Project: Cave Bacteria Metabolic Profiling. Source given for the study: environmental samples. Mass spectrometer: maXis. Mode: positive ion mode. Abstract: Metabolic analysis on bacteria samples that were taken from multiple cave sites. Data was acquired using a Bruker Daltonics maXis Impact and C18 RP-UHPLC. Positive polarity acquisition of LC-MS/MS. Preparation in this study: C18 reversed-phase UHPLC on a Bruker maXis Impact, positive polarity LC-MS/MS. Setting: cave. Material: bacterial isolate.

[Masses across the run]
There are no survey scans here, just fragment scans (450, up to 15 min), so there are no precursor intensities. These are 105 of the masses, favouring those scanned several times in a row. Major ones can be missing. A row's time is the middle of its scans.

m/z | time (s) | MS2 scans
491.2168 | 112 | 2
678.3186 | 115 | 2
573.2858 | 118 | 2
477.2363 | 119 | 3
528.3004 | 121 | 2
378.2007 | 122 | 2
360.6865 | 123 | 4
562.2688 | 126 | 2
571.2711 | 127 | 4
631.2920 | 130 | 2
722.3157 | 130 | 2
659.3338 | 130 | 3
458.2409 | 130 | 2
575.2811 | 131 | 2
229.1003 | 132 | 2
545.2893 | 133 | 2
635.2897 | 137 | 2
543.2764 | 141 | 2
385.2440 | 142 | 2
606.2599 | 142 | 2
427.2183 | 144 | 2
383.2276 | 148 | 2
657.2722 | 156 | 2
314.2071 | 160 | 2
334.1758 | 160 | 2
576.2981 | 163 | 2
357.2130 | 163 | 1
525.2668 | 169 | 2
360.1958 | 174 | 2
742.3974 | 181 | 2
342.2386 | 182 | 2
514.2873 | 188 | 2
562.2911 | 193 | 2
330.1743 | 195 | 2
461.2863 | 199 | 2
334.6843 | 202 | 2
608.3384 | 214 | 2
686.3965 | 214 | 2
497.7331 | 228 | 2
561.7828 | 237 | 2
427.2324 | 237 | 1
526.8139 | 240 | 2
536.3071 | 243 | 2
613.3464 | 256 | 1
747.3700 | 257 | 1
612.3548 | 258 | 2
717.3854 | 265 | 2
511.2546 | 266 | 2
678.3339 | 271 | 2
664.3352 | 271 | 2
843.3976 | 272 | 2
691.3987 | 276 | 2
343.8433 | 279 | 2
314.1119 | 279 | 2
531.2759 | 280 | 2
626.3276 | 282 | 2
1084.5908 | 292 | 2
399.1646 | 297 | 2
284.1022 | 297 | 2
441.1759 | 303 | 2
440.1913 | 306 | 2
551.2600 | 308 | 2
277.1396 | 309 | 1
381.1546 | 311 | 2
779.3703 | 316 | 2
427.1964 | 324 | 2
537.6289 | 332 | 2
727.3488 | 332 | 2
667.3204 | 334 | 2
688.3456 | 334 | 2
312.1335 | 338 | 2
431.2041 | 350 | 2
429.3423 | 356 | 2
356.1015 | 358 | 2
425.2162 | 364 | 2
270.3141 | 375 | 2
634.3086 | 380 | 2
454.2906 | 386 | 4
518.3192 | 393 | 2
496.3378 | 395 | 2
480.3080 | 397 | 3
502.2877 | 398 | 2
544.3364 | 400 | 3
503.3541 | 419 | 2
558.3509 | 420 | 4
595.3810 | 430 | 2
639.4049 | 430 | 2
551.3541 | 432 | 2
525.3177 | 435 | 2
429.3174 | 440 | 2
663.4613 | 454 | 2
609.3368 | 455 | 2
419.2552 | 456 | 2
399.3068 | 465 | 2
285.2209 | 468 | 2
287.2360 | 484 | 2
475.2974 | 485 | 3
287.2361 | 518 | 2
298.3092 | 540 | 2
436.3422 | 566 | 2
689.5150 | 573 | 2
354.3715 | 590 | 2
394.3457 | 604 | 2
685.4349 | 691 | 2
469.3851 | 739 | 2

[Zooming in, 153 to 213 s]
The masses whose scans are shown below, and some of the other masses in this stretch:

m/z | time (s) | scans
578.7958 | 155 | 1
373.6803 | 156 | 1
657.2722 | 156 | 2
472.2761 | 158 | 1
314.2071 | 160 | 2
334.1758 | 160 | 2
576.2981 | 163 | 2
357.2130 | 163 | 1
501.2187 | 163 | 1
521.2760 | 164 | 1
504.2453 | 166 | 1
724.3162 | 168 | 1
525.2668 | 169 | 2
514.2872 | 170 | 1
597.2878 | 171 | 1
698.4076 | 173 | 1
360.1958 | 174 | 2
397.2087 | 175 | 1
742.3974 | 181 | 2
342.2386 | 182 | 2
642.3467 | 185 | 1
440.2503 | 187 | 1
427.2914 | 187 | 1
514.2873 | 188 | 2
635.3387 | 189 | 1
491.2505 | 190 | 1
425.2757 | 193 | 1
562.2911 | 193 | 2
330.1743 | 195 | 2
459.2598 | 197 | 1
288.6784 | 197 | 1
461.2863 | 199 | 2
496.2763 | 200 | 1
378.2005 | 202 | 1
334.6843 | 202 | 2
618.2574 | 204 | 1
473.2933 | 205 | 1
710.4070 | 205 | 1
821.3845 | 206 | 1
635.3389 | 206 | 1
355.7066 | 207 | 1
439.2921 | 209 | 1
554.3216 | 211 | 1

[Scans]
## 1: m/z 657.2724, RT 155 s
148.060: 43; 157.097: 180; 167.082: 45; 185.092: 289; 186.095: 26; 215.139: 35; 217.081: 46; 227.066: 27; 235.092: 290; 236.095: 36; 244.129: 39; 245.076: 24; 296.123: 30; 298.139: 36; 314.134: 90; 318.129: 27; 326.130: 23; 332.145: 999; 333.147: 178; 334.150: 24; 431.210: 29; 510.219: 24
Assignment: Ion formula C27H41N6O13+; adduct and structure open. Estimated probability 0.96. Likely class: Peptidomimetics.
Peaks: m/z 185.092 C8H13N2O3+; m/z 167.082 C8H11N2O2+; m/z 157.097 C7H13N2O2+; m/z 148.060 C5H10NO4+

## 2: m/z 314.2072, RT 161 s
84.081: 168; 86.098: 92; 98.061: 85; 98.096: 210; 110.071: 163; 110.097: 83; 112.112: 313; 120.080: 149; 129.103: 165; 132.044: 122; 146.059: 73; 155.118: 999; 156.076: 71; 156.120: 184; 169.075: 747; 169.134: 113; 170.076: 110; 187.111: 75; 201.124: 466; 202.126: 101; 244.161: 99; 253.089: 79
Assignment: Ion formula probably C15H28N3O4+. Estimated probability 0.51.
Peaks: m/z 201.124 C9H17N2O3+; m/z 187.111 C13H15O+; m/z 169.134 C9H17N2O+; m/z 169.075 C11H9N2+; m/z 156.076 C6H10N3O2+; m/z 155.118 C8H15N2O+; m/z 146.059 C9H8NO+; m/z 132.044 C8H6NO+; m/z 129.103 C6H13N2O+; m/z 120.080 C8H10N+; m/z 112.112 C7H14N+; m/z 110.097 C7H12N+; m/z 110.071 C5H8N3+; m/z 98.096 C6H12N+; m/z 98.061 C5H8NO+; m/z 86.098 C5H12N+; m/z 84.081 C5H10N+

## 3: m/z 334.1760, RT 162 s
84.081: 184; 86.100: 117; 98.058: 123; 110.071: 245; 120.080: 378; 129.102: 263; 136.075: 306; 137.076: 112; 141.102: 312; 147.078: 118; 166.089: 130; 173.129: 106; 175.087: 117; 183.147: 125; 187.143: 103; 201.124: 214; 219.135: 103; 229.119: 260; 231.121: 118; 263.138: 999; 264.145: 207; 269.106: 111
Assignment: [M+H]+ of C17H23N3O4; a weak lead is Ala-Pro-Phe, CC(N)C(=O)N1CCCC1C(=O)NC(Cc1ccccc1)C(=O)O or something close to it. This scan alone may not settle the call. Estimated probability 0.51.
Candidates for C17H23N3O4 [M+H]+, with the chance of each: Ala-Pro-Phe, CC(N)C(=O)N1CCCC1C(=O)NC(Cc1ccccc1)C(=O)O, p=36%; something else, p=64%
Peaks: m/z 263.138 C14H19N2O3+; m/z 229.119 C10H17N2O4+; m/z 219.135 C9H19N2O4+; m/z 201.124 C9H17N2O3+; m/z 187.143 C9H19N2O2+; m/z 183.147 C10H19N2O+; m/z 175.087 C10H11N2O+; m/z 173.129 C8H17N2O2+; m/z 147.078 C5H11N2O3+; m/z 141.102 C7H13N2O+; m/z 136.075 C8H10NO+; m/z 129.102 C6H13N2O+; m/z 120.080 C8H10N+; m/z 110.071 C5H8N3+; m/z 84.081 C5H10N+

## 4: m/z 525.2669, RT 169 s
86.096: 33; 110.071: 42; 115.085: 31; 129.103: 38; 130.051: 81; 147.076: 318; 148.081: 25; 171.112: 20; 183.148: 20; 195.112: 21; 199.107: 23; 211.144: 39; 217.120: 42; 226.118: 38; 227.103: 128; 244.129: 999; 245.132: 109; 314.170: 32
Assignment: C23H37N6O8+; most likely C23H36N6O8 as [M+H]+. No structure assigned. Estimated probability 0.88. Likely class: Polypeptides.
Candidates for C23H36N6O8 [M+H]+, with the chance of each: CC(C)CC(NC(=O)CNC(=O)C1CCC(=O)N1)C(=O)N1CCCC1C(=O)NC(CCC(N)=O)C(=O)O (in silico), p=6%; CCC(C)C(NC(=O)CNC(=O)C1CCC(=O)N1)C(=O)N1CCCC1C(=O)NC(CCC(N)=O)C(=O)O (in silico), p=4%; something else, p=90%
Peaks: m/z 244.129 C10H18N3O4+; m/z 147.076 C5H11N2O3+; m/z 130.051 C5H8NO3+; m/z 110.071 C5H8N3+

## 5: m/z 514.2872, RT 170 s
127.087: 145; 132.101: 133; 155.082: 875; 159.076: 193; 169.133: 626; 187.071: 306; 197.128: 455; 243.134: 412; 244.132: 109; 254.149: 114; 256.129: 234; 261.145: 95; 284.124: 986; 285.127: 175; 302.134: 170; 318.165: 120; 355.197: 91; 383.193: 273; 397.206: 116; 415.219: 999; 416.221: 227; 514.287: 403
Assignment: C23H40N5O8+; most likely C23H39N5O8 as [M+H]+. No structure assigned. Estimated probability 0.96.
Peaks: m/z 514.287 precursor; m/z 415.219 C18H31N4O7+; m/z 397.206 C18H29N4O6+; m/z 355.197 C16H27N4O5+; m/z 284.124 C12H18N3O5+; m/z 261.145 C11H21N2O5+; m/z 256.129 C11H18N3O4+; m/z 243.134 C11H19N2O4+; m/z 197.128 C10H17N2O2+; m/z 187.071 C7H11N2O4+; m/z 169.133 C9H17N2O+; m/z 159.076 C6H11N2O3+; m/z 155.082 C7H11N2O2+; m/z 132.101 C6H14NO2+; m/z 127.087 C6H11N2O+

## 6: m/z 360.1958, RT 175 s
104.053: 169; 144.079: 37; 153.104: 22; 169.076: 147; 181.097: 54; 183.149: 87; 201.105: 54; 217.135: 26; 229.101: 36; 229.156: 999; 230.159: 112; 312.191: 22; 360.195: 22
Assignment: C16H30N3O4S+; most likely C16H29N3O4S as [M+H]+. No structure assigned. Estimated probability 0.92.
Candidates for C16H29N3O4S [M+H]+, with the chance of each: Met-Pro-Ile, CCC(C)C(NC(=O)C1CCCN1C(=O)C(N)CCSC)C(=O)O, p=26%; Met-Pro-Leu, CSCCC(N)C(=O)N1CCCC1C(=O)NC(CC(C)C)C(=O)O, p=21%; something else, p=53%
Peaks: m/z 360.195 precursor; m/z 229.156 C11H21N2O3+; m/z 201.105 C9H17N2OS+; m/z 183.149 C10H19N2O+; m/z 181.097 C9H13N2O2+; m/z 169.076 C11H9N2+; m/z 104.053 C4H10NS+

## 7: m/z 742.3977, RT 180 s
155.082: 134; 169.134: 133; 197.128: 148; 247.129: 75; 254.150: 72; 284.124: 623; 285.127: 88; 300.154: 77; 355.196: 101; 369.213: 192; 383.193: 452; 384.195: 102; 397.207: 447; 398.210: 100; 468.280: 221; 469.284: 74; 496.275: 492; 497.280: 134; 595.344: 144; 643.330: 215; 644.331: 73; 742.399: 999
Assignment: [M+H]+ of C33H55N7O12; a weak lead is CCC(C)C(NC(=O)C(CCC(=O)O)NC(=O)CNC(=O)C1CCCN1C(=O)C(N)C(C)C)C(=O)NC(C(=O)NC(CCC(=O)O)C(=O)O)C(C)C or something close to it. Estimated probability 0.62.
Peaks: m/z 742.399 precursor; m/z 643.330 C28H47N6O11+; m/z 254.150 C12H20N3O3+; m/z 197.128 C10H17N2O2+; m/z 169.134 C9H17N2O+; m/z 155.082 C7H11N2O2+

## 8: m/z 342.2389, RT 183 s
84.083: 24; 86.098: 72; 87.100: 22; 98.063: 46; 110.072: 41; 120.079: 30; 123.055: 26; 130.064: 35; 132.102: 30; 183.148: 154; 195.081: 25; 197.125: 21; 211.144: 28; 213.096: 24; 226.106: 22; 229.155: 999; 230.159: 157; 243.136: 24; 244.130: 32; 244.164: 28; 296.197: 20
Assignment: Likely diprotin A, CCC(C)C(N)C(=O)N1CCCC1C(=O)NC(C(=O)O)C(C)CC or a close isomer (C17H31N3O4, [M+H]+). Estimated probability 0.89.
Candidates for C17H31N3O4 [M+H]+, with the chance of each: diprotin A, CCC(C)C(N)C(=O)N1CCCC1C(=O)NC(C(=O)O)C(C)CC, p=38%; Ile-Pro-Leu, CCC(C)C(N)C(=O)N1CCCC1C(=O)NC(CC(C)C)C(=O)O, p=6%; Leu-Pro-Ile, CCC(C)C(NC(=O)C1CCCN1C(=O)C(N)CC(C)C)C(=O)O, p=5%; something else, p=51%
Peaks: m/z 229.155 C11H21N2O3+; m/z 183.148 C10H19N2O+; m/z 110.072 C5H8N3+; m/z 86.098 C5H12N+

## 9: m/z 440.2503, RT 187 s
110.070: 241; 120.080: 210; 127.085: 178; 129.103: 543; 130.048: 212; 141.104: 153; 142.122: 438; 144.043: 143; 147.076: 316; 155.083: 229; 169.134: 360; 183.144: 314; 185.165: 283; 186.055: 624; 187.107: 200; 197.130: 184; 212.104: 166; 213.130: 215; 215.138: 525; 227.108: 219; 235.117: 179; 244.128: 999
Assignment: Ion formula probably C20H34N5O6+. This scan alone may not settle the call. Estimated probability 0.74.
Peaks: m/z 227.108 C15H15O2+; m/z 215.138 C10H19N2O3+; m/z 213.130 C15H17O+; m/z 212.104 C9H14N3O3+; m/z 197.130 C10H17N2O2+; m/z 186.055 C11H8NO2+; m/z 185.165 C10H21N2O+; m/z 169.134 C9H17N2O+; m/z 155.083 C7H11N2O2+; m/z 147.076 C5H11N2O3+; m/z 142.122 C8H16NO+; m/z 141.104 C7H13N2O+; m/z 129.103 C6H13N2O+; m/z 120.080 C8H10N+; m/z 110.070 C5H8N3+

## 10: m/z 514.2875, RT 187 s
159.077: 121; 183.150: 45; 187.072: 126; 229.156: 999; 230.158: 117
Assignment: Ion formula C23H40N5O8+; adduct and structure open. Estimated probability 0.99.
Peaks: m/z 187.072 C7H11N2O4+; m/z 183.150 C10H19N2O+; m/z 159.077 C6H11N2O3+

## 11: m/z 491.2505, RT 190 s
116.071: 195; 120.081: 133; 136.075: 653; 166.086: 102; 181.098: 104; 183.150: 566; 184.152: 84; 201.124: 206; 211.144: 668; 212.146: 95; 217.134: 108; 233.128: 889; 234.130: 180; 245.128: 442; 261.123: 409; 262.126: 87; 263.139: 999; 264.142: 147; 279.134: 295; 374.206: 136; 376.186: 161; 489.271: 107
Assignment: Ion formula probably C24H35N4O7+. This scan alone may not settle the call. Estimated probability 0.56.
Candidates for C24H34N4O7 [M+H]+, with the chance of each: CC(C)C(NC(=O)C(N)CCC(=O)O)C(=O)N1CCCC1C(=O)NC(Cc1ccccc1)C(=O)O (in silico), p=6%; CCC(C)C(NC(=O)C(N)CC(=O)O)C(=O)N1CCCC1C(=O)NC(Cc1ccccc1)C(=O)O, p=5%; something else, p=89%
Peaks: m/z 376.186 C19H26N3O5+; m/z 374.206 C20H28N3O4+; m/z 279.134 C14H19N2O4+; m/z 263.139 C14H19N2O3+; m/z 261.123 C14H17N2O3+; m/z 245.128 C14H17N2O2+; m/z 233.128 C13H17N2O2+; m/z 217.134 C13H17N2O+; m/z 211.144 C11H19N2O2+; m/z 201.124 C9H17N2O3+; m/z 183.150 C10H19N2O+; m/z 181.098 C9H13N2O2+; m/z 166.086 C9H12NO2+; m/z 136.075 C8H10NO+; m/z 120.081 C8H10N+; m/z 116.071 C5H10NO2+

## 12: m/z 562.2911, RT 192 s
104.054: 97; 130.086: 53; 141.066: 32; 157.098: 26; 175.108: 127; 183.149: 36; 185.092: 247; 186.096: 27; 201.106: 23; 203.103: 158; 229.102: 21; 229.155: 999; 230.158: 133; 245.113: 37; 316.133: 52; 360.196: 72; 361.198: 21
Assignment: C24H44N5O8S+; most likely C24H43N5O8S as [M+H]+. No structure assigned. Estimated probability 0.91.
Peaks: m/z 316.133 C13H22N3O4S+; m/z 229.155 C11H21N2O3+; m/z 203.103 C8H15N2O4+; m/z 185.092 C8H13N2O3+; m/z 175.108 C7H15N2O3+; m/z 130.086 C6H12NO2+; m/z 104.054 C4H10NS+

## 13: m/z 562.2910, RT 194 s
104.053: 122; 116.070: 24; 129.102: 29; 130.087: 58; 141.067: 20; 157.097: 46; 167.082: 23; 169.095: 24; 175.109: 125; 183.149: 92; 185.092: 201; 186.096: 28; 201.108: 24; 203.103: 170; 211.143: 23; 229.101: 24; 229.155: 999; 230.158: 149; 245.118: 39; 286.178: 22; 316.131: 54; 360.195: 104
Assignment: C24H44N5O8S+; most likely C24H43N5O8S as [M+H]+. No structure assigned. Estimated probability 0.90.
Peaks: m/z 229.155 C11H21N2O3+; m/z 203.103 C8H15N2O4+; m/z 185.092 C8H13N2O3+; m/z 183.149 C10H19N2O+; m/z 175.109 C7H15N2O3+; m/z 157.097 C7H13N2O2+; m/z 130.087 C6H12NO2+; m/z 104.053 C4H10NS+

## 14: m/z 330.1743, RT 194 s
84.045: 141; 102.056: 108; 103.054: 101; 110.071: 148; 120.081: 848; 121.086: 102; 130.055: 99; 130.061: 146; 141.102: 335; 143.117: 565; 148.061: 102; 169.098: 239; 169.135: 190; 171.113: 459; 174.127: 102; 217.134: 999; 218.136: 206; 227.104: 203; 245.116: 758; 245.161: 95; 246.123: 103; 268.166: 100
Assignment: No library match. No formula scored well. Fragments with one fitting formula: 102.056 C4H8NO2+, 84.045 C4H6NO+.

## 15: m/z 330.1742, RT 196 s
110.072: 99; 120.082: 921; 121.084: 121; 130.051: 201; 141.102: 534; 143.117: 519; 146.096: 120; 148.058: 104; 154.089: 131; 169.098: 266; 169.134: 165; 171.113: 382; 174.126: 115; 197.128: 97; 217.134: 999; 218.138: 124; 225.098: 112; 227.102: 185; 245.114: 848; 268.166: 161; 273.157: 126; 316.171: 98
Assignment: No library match. No formula scored well.

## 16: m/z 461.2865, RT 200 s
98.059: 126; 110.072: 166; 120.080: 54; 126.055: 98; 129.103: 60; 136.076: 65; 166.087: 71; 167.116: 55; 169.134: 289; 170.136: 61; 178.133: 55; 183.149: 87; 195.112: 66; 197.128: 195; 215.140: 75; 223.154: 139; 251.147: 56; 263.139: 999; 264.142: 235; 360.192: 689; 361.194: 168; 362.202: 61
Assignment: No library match. Ranked ion formulas (unconfirmed): C22H41N2O8+, score 0.12.

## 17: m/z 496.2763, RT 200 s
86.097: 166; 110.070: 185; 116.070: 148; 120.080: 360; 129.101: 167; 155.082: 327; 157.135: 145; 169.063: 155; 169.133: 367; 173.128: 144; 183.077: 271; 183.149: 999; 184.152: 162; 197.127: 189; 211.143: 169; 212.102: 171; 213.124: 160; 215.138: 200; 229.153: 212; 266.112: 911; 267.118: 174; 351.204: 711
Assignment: C23H38N5O7+; most likely C23H37N5O7 as [M+H]+. No structure assigned. Estimated probability 0.75.
Candidates for C23H37N5O7 [M+H]+, with the chance of each: CCC(C)C(NC(=O)C1CCCN1C(=O)CNC(=O)C1CCC(=O)N1)C(=O)NC(C(=O)O)C(C)C (in silico), p=9%; CC(C)CC(NC(=O)C1CCCN1C(=O)CNC(=O)C1CCC(=O)N1)C(=O)NC(C(=O)O)C(C)C (in silico), p=3%; something else, p=88%
Peaks: m/z 229.153 C11H21N2O3+; m/z 215.138 C10H19N2O3+; m/z 213.124 C10H17N2O3+; m/z 212.102 C9H14N3O3+; m/z 211.143 C11H19N2O2+; m/z 183.149 C10H19N2O+; m/z 183.077 C8H11N2O3+; m/z 173.128 C8H17N2O2+; m/z 169.133 C9H17N2O+; m/z 157.135 C8H17N2O+; m/z 155.082 C7H11N2O2+; m/z 120.080 C8H10N+; m/z 116.070 C5H10NO2+; m/z 110.070 C5H8N3+; m/z 86.097 C5H12N+

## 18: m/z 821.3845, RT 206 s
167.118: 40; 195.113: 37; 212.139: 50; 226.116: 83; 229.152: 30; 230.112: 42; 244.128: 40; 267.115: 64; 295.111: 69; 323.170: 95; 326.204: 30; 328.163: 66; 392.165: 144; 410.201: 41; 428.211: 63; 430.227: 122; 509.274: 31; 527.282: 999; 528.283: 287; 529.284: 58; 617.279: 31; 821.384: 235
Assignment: C37H57N8O11S+; most likely C37H56N8O11S as [M+H]+. No structure assigned. Estimated probability 0.77.
Candidates for C37H56N8O11S [M+H]+, with the chance of each: CC(C)C(NC(=O)C(CO)NC(=O)C(CCC(N)=O)NC(=O)C1CCCN1C(=O)C1CCCN1C(=O)C(Cc1ccccc1)NC(=O)C(N)CCS(C)=O)C(=O)O (in silico), p=14%; something else, p=86%
Peaks: m/z 821.384 precursor; m/z 226.116 C5H16N5O5+; m/z 212.139 C10H18N3O2+

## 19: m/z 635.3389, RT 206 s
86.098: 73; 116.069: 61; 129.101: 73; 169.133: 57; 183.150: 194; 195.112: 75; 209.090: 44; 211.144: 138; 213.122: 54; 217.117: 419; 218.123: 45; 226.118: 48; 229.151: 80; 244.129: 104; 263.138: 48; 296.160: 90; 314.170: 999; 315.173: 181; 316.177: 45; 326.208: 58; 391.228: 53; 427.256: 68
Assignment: C30H47N6O9+; most likely C30H46N6O9 as [M+H]+. No structure assigned. Estimated probability 0.89.
Candidates for C30H46N6O9 [M+H]+, with the chance of each: CC(C)CC(NC(=O)C1CCCN1C(=O)C1CCC(=O)N1)C(=O)N1CCCC1C(=O)N1CCCC1C(=O)NC(C(=O)O)C(C)O (in silico), p=13%; CCC(C)C(NC(=O)C1CCCN1C(=O)C1CCC(=O)N1)C(=O)N1CCCC1C(=O)N1CCCC1C(=O)NC(C(=O)O)C(C)O (in silico), p=3%; something else, p=84%
Peaks: m/z 326.208 C16H28N3O4+; m/z 244.129 C10H18N3O4+; m/z 226.118 C10H16N3O3+; m/z 211.144 C11H19N2O2+; m/z 195.112 C10H15N2O2+; m/z 183.150 C10H19N2O+; m/z 169.133 C9H17N2O+; m/z 86.098 C5H12N+

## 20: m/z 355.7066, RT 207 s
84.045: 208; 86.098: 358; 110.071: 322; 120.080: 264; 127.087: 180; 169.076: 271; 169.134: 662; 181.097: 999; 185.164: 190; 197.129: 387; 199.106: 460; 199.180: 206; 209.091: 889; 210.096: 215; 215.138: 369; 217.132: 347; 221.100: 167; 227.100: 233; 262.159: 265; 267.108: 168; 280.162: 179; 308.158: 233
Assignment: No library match. No formula scored well. Fragments with one fitting formula: 86.098 C5H12N+, 84.045 C4H6NO+. Often a marker: 86.098 (leucine or isoleucine immonium), 84.045 (glutamate or glutamine fragment); isomers are possible.

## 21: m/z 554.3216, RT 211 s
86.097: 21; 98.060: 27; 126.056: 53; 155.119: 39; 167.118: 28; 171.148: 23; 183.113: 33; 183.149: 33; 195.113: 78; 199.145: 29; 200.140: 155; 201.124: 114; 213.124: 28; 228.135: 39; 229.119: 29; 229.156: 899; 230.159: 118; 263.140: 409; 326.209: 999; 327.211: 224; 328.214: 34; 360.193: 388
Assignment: Ion formula probably C26H44N5O8+. Estimated probability 0.54.
Peaks: m/z 263.140 C14H19N2O3+; m/z 229.156 C11H21N2O3+; m/z 201.124 C9H17N2O3+; m/z 200.140 C9H18N3O2+; m/z 195.113 C10H15N2O2+; m/z 126.056 C6H8NO2+

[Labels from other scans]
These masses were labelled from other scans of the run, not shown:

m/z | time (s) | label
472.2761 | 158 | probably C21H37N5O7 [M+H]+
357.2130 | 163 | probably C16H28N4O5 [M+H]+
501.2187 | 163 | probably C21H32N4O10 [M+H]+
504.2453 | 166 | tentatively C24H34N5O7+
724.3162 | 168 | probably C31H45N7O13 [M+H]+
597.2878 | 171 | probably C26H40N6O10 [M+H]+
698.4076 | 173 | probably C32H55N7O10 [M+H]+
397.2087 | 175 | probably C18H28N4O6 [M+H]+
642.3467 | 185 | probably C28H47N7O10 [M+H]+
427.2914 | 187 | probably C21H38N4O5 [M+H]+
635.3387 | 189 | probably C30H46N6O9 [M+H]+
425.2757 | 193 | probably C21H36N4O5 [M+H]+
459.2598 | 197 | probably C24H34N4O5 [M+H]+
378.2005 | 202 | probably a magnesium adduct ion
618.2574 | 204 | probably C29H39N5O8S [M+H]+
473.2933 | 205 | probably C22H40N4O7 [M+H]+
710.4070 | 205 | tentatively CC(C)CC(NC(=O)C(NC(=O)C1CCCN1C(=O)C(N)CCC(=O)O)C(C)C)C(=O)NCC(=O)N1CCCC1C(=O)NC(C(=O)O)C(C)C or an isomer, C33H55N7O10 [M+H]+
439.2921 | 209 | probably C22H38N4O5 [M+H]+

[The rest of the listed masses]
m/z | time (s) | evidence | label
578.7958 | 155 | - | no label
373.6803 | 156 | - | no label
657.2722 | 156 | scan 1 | C27H41N6O13+
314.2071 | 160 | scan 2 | tentatively C15H28N3O4+
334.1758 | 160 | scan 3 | tentatively Ala-Pro-Phe or an isomer, C17H23N3O4 [M+H]+
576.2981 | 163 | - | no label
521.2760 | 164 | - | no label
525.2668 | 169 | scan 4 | probably C23H36N6O8 [M+H]+
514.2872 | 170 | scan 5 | probably C23H39N5O8 [M+H]+
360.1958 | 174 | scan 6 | probably C16H29N3O4S [M+H]+
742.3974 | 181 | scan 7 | tentatively CCC(C)C(NC(=O)C(CCC(=O)O)NC(=O)CNC(=O)C1CCCN1C(=O)C(N)C(C)C)C(=O)NC(C(=O)NC(CCC(=O)O)C(=O)O)C(C)C or an isomer, C33H55N7O12 [M+H]+
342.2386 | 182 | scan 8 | likely diprotin A or an isomer, C17H31N3O4 [M+H]+
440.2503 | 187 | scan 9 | tentatively C20H34N5O6+
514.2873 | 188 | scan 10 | C23H40N5O8+
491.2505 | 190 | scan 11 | tentatively C24H35N4O7+
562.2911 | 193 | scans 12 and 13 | probably C24H43N5O8S [M+H]+
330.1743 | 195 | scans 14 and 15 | no label
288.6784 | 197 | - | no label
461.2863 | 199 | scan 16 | no label
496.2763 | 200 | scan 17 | probably C23H37N5O7 [M+H]+
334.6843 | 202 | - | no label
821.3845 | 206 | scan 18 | probably C37H56N8O11S [M+H]+
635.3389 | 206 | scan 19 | probably C30H46N6O9 [M+H]+
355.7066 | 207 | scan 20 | no label
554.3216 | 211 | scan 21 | tentatively C26H44N5O8+